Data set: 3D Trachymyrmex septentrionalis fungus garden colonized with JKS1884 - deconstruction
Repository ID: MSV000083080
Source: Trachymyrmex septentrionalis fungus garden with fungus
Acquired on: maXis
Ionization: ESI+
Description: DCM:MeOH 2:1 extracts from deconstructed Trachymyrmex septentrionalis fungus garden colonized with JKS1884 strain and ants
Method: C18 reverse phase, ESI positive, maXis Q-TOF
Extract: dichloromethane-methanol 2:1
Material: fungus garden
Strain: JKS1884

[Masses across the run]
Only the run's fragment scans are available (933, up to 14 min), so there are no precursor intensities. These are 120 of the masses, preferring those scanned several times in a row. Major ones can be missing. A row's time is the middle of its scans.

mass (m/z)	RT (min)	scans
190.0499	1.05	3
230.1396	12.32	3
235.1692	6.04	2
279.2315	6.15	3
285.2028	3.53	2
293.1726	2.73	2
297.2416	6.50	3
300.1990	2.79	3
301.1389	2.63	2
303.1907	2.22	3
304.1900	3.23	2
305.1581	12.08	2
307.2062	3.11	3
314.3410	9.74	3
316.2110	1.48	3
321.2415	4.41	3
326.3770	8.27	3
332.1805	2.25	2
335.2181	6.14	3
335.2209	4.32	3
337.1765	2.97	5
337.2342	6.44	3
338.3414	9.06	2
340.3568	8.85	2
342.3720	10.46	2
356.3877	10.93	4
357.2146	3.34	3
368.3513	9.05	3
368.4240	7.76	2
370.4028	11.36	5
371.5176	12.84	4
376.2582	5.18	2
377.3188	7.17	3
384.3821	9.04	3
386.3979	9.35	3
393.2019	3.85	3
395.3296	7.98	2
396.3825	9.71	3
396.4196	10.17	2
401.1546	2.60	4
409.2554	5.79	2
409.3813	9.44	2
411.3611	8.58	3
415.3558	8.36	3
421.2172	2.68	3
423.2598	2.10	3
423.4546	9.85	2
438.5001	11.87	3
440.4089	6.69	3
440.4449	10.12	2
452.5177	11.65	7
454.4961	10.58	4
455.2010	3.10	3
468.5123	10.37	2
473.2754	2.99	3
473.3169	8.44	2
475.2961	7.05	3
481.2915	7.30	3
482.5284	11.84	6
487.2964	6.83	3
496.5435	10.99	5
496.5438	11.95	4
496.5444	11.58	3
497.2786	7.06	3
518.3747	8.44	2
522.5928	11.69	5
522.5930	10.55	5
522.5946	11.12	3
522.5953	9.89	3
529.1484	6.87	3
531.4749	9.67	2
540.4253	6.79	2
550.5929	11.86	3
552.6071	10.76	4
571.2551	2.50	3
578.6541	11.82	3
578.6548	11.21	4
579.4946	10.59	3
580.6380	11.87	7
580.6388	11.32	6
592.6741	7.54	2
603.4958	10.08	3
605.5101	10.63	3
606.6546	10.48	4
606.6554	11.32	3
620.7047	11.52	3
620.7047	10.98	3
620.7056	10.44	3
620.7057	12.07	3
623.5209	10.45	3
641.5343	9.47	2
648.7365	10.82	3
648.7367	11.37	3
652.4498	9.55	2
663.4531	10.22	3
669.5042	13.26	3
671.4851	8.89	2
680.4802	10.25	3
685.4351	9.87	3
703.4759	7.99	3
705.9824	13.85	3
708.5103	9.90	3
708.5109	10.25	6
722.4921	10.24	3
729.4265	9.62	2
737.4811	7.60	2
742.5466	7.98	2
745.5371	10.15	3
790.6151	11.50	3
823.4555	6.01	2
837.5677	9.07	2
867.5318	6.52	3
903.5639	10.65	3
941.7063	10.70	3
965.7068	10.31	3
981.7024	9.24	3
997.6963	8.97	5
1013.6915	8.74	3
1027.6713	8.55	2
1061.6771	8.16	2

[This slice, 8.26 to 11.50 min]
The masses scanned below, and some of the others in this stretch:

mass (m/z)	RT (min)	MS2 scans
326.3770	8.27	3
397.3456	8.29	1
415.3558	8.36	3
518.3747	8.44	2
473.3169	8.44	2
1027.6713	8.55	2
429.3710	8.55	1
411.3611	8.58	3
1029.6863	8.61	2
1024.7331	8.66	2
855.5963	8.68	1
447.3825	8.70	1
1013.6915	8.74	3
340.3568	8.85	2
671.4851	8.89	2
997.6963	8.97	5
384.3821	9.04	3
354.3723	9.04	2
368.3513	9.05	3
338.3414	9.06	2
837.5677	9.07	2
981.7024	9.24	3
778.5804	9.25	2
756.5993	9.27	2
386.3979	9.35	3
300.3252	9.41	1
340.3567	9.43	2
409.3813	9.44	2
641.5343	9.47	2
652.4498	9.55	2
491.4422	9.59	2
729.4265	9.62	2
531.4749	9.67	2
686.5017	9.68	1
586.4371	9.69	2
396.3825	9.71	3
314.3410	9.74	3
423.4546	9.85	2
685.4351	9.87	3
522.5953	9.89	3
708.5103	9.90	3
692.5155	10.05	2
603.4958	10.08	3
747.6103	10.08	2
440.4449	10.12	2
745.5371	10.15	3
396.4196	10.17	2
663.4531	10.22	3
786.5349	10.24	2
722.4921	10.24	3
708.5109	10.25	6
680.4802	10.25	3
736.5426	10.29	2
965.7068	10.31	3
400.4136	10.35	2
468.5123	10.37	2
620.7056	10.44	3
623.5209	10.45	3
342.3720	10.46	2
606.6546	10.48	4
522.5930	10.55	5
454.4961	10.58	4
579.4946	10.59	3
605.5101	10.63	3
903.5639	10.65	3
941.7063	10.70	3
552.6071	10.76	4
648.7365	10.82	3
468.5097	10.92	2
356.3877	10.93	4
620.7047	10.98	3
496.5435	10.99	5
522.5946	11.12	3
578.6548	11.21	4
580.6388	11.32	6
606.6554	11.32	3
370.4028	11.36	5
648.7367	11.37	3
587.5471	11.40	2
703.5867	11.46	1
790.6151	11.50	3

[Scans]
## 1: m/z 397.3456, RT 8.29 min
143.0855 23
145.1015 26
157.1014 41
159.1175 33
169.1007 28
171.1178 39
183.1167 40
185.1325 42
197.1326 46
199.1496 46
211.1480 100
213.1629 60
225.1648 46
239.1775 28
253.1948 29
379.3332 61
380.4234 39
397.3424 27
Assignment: Ion formula C28H45O+; adduct and structure open. Class: Steroids and steroid derivatives.
Assigned peaks: 253.1948: C19H25+ | 225.1648: C17H21+ | 211.1480: C16H19+ | 199.1496: C15H19+ | 197.1326: C15H17+ | 185.1325: C14H17+ | 183.1167: C14H15+ | 171.1178: C13H15+ | 169.1007: C13H13+ | 159.1175: C12H15+ | 157.1014: C12H13+ | 145.1015: C11H13+ | 143.0855: C11H11+

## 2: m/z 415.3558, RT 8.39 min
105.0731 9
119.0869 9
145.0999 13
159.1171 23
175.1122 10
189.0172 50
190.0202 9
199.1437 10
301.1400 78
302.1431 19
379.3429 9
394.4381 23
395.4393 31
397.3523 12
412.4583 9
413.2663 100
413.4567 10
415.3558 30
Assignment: Ion formula C28H47O2+; adduct and structure open. This scan alone may not settle the call. Much of the strong signal is not assigned to this ion.

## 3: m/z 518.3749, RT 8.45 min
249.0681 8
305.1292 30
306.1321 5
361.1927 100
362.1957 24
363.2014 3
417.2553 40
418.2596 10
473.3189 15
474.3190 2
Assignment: Neutral losses: C2H7N to 473.3189. Candidate ion formulas, none certain: C31H53NO3P+ 0.23.

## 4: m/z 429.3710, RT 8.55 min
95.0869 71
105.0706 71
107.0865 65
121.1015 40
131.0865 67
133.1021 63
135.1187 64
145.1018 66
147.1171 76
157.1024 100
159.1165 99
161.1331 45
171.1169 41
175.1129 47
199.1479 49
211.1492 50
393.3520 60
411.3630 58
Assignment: Ion formula C29H49O2+; adduct and structure open.
Assigned peaks: 411.3630: C29H47O+ (H2O lost) | 393.3520: C29H45+ (2 H2O lost) | 211.1492: C16H19+ | 199.1479: C15H19+ | 175.1129: C12H15O+ | 171.1169: C13H15+ | 161.1331: C12H17+ | 159.1165: C12H15+ | 157.1024: C12H13+ | 147.1171: C11H15+ | 145.1018: C11H13+ | 133.1021: C10H13+ | 131.0865: C10H11+ | 121.1015: C9H13+ | 107.0865: C8H11+ | 105.0706: C8H9+

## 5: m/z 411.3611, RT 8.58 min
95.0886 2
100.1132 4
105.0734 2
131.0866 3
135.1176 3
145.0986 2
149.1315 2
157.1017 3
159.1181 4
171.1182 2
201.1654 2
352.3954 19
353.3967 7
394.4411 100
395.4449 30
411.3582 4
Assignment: Ion formula C29H47O+; adduct and structure open. This ion alone may not settle the call. Much of the strong signal is not assigned to this ion.

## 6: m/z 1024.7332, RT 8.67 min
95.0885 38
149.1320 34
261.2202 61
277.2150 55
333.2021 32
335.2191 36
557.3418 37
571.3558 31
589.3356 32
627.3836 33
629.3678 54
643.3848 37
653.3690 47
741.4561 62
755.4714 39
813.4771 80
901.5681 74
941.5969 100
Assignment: Low-mass fragments fit 149.1320 C11H17+.

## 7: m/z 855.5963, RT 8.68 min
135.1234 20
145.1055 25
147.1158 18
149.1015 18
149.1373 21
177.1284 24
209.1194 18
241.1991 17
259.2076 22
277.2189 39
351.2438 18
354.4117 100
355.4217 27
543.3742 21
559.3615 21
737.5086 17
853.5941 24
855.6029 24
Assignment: Unassigned.

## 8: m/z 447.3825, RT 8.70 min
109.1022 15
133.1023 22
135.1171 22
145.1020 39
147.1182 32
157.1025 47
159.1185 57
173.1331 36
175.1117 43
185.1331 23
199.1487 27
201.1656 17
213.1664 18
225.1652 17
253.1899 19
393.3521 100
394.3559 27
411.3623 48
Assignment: Ion C29H51O3+, likely [M+H]+ of C29H50O3; structure open. Class: Steroids and steroid derivatives.
Assigned peaks: 411.3623: C29H47O+ (2 H2O lost) | 393.3521: C29H45+ (3 H2O lost) | 225.1652: C17H21+ | 199.1487: C15H19+ | 185.1331: C14H17+ | 175.1117: C12H15O+ | 173.1331: C13H17+ | 145.1020: C11H13+ | 135.1171: C10H15+ | 133.1023: C10H13+ | 109.1022: C8H13+

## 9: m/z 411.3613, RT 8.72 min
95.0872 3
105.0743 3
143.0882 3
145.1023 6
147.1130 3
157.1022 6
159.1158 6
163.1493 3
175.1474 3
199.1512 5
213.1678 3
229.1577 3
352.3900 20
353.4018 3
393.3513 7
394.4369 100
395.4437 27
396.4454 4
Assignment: Low-mass fragments fit 157.1022 C12H13+, 145.1023 C11H13+.

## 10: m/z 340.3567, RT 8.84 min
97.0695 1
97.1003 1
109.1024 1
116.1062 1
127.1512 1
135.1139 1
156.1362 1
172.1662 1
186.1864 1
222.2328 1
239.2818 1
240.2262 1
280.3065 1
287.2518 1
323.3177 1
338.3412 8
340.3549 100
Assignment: Candidate ion formulas, none certain: C22H46NO+ 0.23.

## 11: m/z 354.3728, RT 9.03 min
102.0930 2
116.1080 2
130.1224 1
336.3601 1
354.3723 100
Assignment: Ion C23H48NO+, likely [M+H]+ of C23H47NO; structure open.

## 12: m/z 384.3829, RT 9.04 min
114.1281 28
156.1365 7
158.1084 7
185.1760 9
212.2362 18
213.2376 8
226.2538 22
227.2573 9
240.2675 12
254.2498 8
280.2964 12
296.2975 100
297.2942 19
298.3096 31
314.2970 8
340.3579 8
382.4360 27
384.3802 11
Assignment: Best ion formula, uncertain: C24H50NO2+.

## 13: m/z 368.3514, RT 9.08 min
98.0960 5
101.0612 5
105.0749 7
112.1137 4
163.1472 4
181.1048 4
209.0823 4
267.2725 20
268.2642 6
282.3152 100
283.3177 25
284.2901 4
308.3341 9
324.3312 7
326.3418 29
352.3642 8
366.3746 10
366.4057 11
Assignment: Best ion formula, uncertain: C23H46NO2+. This scan alone may not settle the call.
Assigned peaks: 326.3418: C21H44NO+ (C2H2O lost) | 282.3152: C19H40N+ (C4H6O2 lost) | 268.2642: C17H34NO+ | 98.0960: C6H12N+

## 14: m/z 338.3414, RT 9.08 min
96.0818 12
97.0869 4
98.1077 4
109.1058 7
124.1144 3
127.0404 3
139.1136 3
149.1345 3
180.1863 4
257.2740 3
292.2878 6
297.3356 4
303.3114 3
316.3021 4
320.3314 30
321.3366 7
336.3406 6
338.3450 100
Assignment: Neutral losses: H2O to 320.3314. Candidate ion formulas, none certain: C22H44NO+ 0.71. Top candidate: [M+H]+ of C22H43NO. If C22H44NO+: assigned product ions: 320.3314 C22H42N+, 96.0818 C6H10N+.

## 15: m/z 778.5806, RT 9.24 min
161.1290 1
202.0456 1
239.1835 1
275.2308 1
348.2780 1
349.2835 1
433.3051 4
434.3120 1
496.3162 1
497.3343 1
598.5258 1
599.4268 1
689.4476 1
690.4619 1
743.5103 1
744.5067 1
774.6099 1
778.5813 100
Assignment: Best ion formula, uncertain: C43H81NNaO9+. This scan alone may not settle the call.

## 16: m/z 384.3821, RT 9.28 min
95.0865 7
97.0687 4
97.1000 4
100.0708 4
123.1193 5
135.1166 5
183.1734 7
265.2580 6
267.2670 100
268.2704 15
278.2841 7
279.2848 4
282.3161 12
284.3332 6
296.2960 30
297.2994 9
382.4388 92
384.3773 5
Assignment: Best ion formula, uncertain: C24H50NO2+. This scan alone may not settle the call.

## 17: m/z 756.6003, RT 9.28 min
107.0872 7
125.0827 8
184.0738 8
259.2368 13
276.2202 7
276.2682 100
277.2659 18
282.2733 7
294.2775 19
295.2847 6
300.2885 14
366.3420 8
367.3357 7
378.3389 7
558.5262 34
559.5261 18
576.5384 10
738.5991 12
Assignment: Likely the lipid HexCer 37:2;O3 (C43H81NO9, [M+H]+). This scan alone may not settle the call.
Assigned peaks: 576.5384: C37H70NO3+ | 559.5261: C41H67+ | 558.5262: C37H68NO2+ | 378.3389: C24H44NO2+ | 367.3357: C27H43+ | 276.2682: C19H34N+

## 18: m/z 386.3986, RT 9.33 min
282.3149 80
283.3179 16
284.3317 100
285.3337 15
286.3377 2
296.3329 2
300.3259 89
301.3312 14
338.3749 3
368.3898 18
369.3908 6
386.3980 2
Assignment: Ion C24H52NO2+, likely [M+H]+ of C24H51NO2; structure open.
Assigned peaks: 386.3980: C24H52NO2+ precursor | 368.3898: C24H50NO+ (H2O lost) | 300.3259: C19H42NO+ (C5H10O lost) | 284.3317: C19H42N+ | 282.3149: C19H40N+

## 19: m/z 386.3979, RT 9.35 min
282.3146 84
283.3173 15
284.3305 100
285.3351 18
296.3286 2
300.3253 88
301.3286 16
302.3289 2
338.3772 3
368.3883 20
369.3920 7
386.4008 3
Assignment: Ion C24H52NO2+, likely [M+H]+ of C24H51NO2; structure open.
Assigned peaks: 386.4008: C24H52NO2+ precursor | 368.3883: C24H50NO+ (H2O lost) | 300.3253: C19H42NO+ (C5H10O lost) | 284.3305: C19H42N+ | 282.3146: C19H40N+

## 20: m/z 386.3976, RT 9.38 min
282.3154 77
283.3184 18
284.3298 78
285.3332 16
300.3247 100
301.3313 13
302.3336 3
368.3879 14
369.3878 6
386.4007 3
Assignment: Best ion formula, uncertain: C24H52NO2+. This ion alone may not settle the call.

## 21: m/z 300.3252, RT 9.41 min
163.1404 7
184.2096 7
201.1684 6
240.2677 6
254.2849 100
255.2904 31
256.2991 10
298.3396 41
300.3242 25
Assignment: Ion formula C19H42NO+; adduct and structure open.
Assigned peaks: 300.3242: C19H42NO+ precursor | 256.2991: C17H38N+ (C2H4O lost) | 254.2849: C17H36N+ (C2H6O lost) | 240.2677: C16H34N+ (C3H8O lost)

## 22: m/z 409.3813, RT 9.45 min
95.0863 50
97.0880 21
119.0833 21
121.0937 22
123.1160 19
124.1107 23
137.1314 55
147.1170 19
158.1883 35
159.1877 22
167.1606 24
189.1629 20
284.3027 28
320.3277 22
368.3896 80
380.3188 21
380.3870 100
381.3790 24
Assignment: Ion formula C30H49+; adduct and structure open. This scan alone may not settle the call. Much of the strong signal is not assigned to this ion.

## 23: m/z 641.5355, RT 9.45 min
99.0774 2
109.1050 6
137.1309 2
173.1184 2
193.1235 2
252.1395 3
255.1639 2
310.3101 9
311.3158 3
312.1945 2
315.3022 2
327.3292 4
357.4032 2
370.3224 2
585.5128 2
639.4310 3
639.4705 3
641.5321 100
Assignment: Low-mass fragments fit 173.1184 C9H17O3+.

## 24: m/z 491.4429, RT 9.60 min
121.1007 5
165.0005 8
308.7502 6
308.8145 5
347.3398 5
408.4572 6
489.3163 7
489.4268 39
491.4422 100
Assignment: Best ion formula, uncertain: C30H60NaO3+.

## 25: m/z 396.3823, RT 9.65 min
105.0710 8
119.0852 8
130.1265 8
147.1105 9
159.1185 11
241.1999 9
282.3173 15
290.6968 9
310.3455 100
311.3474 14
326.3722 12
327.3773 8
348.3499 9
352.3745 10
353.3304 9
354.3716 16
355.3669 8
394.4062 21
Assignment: Ion formula C25H50NO2+; adduct and structure open. This scan alone may not settle the call.

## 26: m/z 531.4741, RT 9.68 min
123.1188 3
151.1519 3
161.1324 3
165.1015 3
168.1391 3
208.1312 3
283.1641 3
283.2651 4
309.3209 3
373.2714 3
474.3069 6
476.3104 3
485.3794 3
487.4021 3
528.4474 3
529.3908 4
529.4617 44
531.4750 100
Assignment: Low-mass fragments fit 168.1391 C10H18NO+, 161.1324 C12H17+.

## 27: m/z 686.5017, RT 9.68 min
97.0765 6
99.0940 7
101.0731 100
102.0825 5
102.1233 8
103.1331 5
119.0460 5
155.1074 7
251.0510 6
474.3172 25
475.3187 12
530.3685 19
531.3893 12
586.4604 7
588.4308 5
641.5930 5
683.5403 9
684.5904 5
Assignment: Low-mass fragments fit 155.1074 C9H15O2+, 97.0765 C5H9N2+.

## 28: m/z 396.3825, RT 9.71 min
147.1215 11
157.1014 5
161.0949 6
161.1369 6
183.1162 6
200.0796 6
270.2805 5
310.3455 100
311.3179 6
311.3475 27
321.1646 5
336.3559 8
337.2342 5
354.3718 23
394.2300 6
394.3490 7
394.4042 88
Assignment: Ion formula C25H50NO2+; adduct and structure open.

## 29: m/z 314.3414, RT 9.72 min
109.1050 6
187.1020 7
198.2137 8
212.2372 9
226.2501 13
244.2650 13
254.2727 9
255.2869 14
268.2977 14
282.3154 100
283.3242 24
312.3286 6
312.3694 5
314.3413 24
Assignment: Neutral losses: CH4O to 282.3154. Candidate ion formulas, none certain: C20H44NO+ 0.67. Top candidate: [M+H]+ of C20H43NO. If C20H44NO+: peaks explained: 282.3154 C19H40N+, 244.2650 C15H34NO+, 212.2372 C14H30N+.

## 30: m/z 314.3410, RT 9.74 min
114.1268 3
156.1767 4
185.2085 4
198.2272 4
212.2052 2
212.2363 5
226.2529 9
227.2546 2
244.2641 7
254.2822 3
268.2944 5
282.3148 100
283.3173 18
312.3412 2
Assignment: Neutral losses: CH4O to 282.3148. Candidate ion formulas, none certain: C20H44NO+ 0.46.

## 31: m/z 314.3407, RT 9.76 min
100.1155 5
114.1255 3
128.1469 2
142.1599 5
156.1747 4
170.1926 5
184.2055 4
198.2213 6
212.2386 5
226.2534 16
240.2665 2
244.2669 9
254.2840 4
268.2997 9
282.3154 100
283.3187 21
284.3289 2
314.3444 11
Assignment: Ion C20H44NO+, likely [M+H]+ of C20H43NO; structure open.
Assigned peaks: 314.3444: C20H44NO+ precursor | 282.3154: C19H40N+ (CH4O lost) | 268.2997: C18H38N+ (C2H6O lost) | 226.2534: C15H32N+ (C5H12O lost) | 212.2386: C14H30N+ | 198.2213: C13H28N+ | 184.2055: C12H26N+ | 142.1599: C9H20N+

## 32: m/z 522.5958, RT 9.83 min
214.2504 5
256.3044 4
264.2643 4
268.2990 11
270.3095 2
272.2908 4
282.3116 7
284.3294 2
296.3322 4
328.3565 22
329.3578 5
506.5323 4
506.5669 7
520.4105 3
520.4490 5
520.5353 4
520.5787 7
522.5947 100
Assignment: Best ion formula, uncertain: C36H76N+.

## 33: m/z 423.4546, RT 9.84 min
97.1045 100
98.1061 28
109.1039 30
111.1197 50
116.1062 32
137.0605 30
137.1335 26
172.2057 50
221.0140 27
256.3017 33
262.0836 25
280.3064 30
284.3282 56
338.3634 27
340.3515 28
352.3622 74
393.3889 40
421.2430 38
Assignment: Low-mass fragments fit 172.2057 C11H26N+, 137.1335 C10H17+, 137.0605 C8H9O2+.

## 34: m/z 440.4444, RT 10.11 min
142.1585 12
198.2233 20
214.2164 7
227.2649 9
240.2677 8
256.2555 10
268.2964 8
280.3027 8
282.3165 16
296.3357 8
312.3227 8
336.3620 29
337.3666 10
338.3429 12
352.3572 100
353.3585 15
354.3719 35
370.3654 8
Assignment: Best ion formula, uncertain: C28H58NO2+.
Assigned peaks: 354.3719: C23H48NO+ (C5H10O lost) | 352.3572: C23H46NO+ (C5H12O lost) | 338.3429: C22H44NO+ | 336.3620: C23H46N+ | 282.3165: C19H40N+ | 240.2677: C16H34N+ | 214.2164: C13H28NO+ | 142.1585: C9H20N+

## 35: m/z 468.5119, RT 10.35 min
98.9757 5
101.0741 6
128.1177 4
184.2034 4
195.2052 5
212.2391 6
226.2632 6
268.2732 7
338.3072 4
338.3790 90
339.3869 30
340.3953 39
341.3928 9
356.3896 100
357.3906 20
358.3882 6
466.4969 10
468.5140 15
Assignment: Ion formula C31H66NO+; adduct and structure open.
Assigned peaks: 468.5140: C31H66NO+ precursor | 356.3896: C23H50NO+ | 340.3953: C23H50N+ | 338.3790: C23H48N+

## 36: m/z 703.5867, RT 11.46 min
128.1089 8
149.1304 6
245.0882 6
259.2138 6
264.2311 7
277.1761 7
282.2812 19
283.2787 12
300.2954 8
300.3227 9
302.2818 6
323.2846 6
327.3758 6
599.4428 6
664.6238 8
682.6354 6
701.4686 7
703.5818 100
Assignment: Best ion formula, uncertain: C39H79N2O8+. This scan alone may not settle the call.

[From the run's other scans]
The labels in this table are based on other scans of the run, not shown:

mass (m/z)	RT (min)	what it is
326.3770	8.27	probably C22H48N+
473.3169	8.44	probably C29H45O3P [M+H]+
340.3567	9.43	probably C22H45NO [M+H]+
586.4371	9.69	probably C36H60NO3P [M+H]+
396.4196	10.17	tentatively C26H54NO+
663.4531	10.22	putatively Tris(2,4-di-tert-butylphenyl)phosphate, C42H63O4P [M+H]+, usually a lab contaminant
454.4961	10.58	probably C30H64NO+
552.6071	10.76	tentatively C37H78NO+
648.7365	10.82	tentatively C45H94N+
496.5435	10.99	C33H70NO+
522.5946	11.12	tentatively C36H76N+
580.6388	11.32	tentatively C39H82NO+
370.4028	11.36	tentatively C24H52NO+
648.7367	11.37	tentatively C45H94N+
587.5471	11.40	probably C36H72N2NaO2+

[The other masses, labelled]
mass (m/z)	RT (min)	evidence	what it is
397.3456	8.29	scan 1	C28H45O+
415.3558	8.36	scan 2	probably C28H47O2+ (the spectrum may be mixed)
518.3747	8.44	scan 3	no label
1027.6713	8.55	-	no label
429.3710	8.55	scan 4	C29H49O2+
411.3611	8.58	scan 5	probably C29H47O+ (the spectrum may be mixed)
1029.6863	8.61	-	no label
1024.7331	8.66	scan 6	no label
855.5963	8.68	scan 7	no label
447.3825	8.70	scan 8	probably C29H50O3 [M+H]+
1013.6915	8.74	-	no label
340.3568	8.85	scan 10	no label
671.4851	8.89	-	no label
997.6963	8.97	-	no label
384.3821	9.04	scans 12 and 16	tentatively C24H50NO2+
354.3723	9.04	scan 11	probably C23H47NO [M+H]+
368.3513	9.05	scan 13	tentatively C23H46NO2+
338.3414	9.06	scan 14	no label
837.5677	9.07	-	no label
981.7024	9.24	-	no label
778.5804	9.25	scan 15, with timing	probably [M+Na]+ of the molecule that gives 756.5993 (likely HexCer 37:2;O3)
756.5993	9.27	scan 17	likely HexCer 37:2;O3, C43H81NO9 [M+H]+
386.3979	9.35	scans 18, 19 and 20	probably C24H51NO2 [M+H]+
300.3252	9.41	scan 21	C19H42NO+
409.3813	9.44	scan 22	probably C30H49+ (the spectrum may be mixed)
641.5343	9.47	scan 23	no label
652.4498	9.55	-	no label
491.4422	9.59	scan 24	tentatively C30H60NaO3+
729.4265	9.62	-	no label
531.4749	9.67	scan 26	no label
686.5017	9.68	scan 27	no label
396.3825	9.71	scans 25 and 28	probably C25H50NO2+
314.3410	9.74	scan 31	probably C20H43NO [M+H]+
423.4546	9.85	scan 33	no label
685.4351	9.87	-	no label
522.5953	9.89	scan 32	tentatively C36H76N+
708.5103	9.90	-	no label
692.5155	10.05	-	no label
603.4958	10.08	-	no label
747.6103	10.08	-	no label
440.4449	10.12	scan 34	tentatively C28H58NO2+
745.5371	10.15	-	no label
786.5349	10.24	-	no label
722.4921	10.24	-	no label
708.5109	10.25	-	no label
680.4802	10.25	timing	probably [M+NH4]+ of the molecule that gives 663.4531 (putatively Tris(2,4-di-tert-butylphenyl)phosphate), usually a lab contaminant
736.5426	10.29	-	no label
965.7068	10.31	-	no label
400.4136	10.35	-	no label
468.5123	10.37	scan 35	C31H66NO+
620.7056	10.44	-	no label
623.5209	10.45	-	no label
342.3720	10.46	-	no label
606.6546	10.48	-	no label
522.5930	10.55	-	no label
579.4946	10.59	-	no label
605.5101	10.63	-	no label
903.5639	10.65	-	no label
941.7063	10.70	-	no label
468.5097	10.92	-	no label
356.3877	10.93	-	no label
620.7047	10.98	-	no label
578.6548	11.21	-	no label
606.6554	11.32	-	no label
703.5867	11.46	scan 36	tentatively C39H79N2O8+
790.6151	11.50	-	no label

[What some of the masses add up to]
- At 9.27 min, 2 masses probably come from one molecule, likely HexCer 37:2;O3 (C43H81NO9): 756.5993 [M+H]+ and 778.5804 [M+Na]+.
- At 10.22 min, 2 masses probably come from one molecule, putatively Tris(2,4-di-tert-butylphenyl)phosphate (C42H63O4P), usually a lab contaminant: 663.4531 [M+H]+ and 680.4802 [M+NH4]+.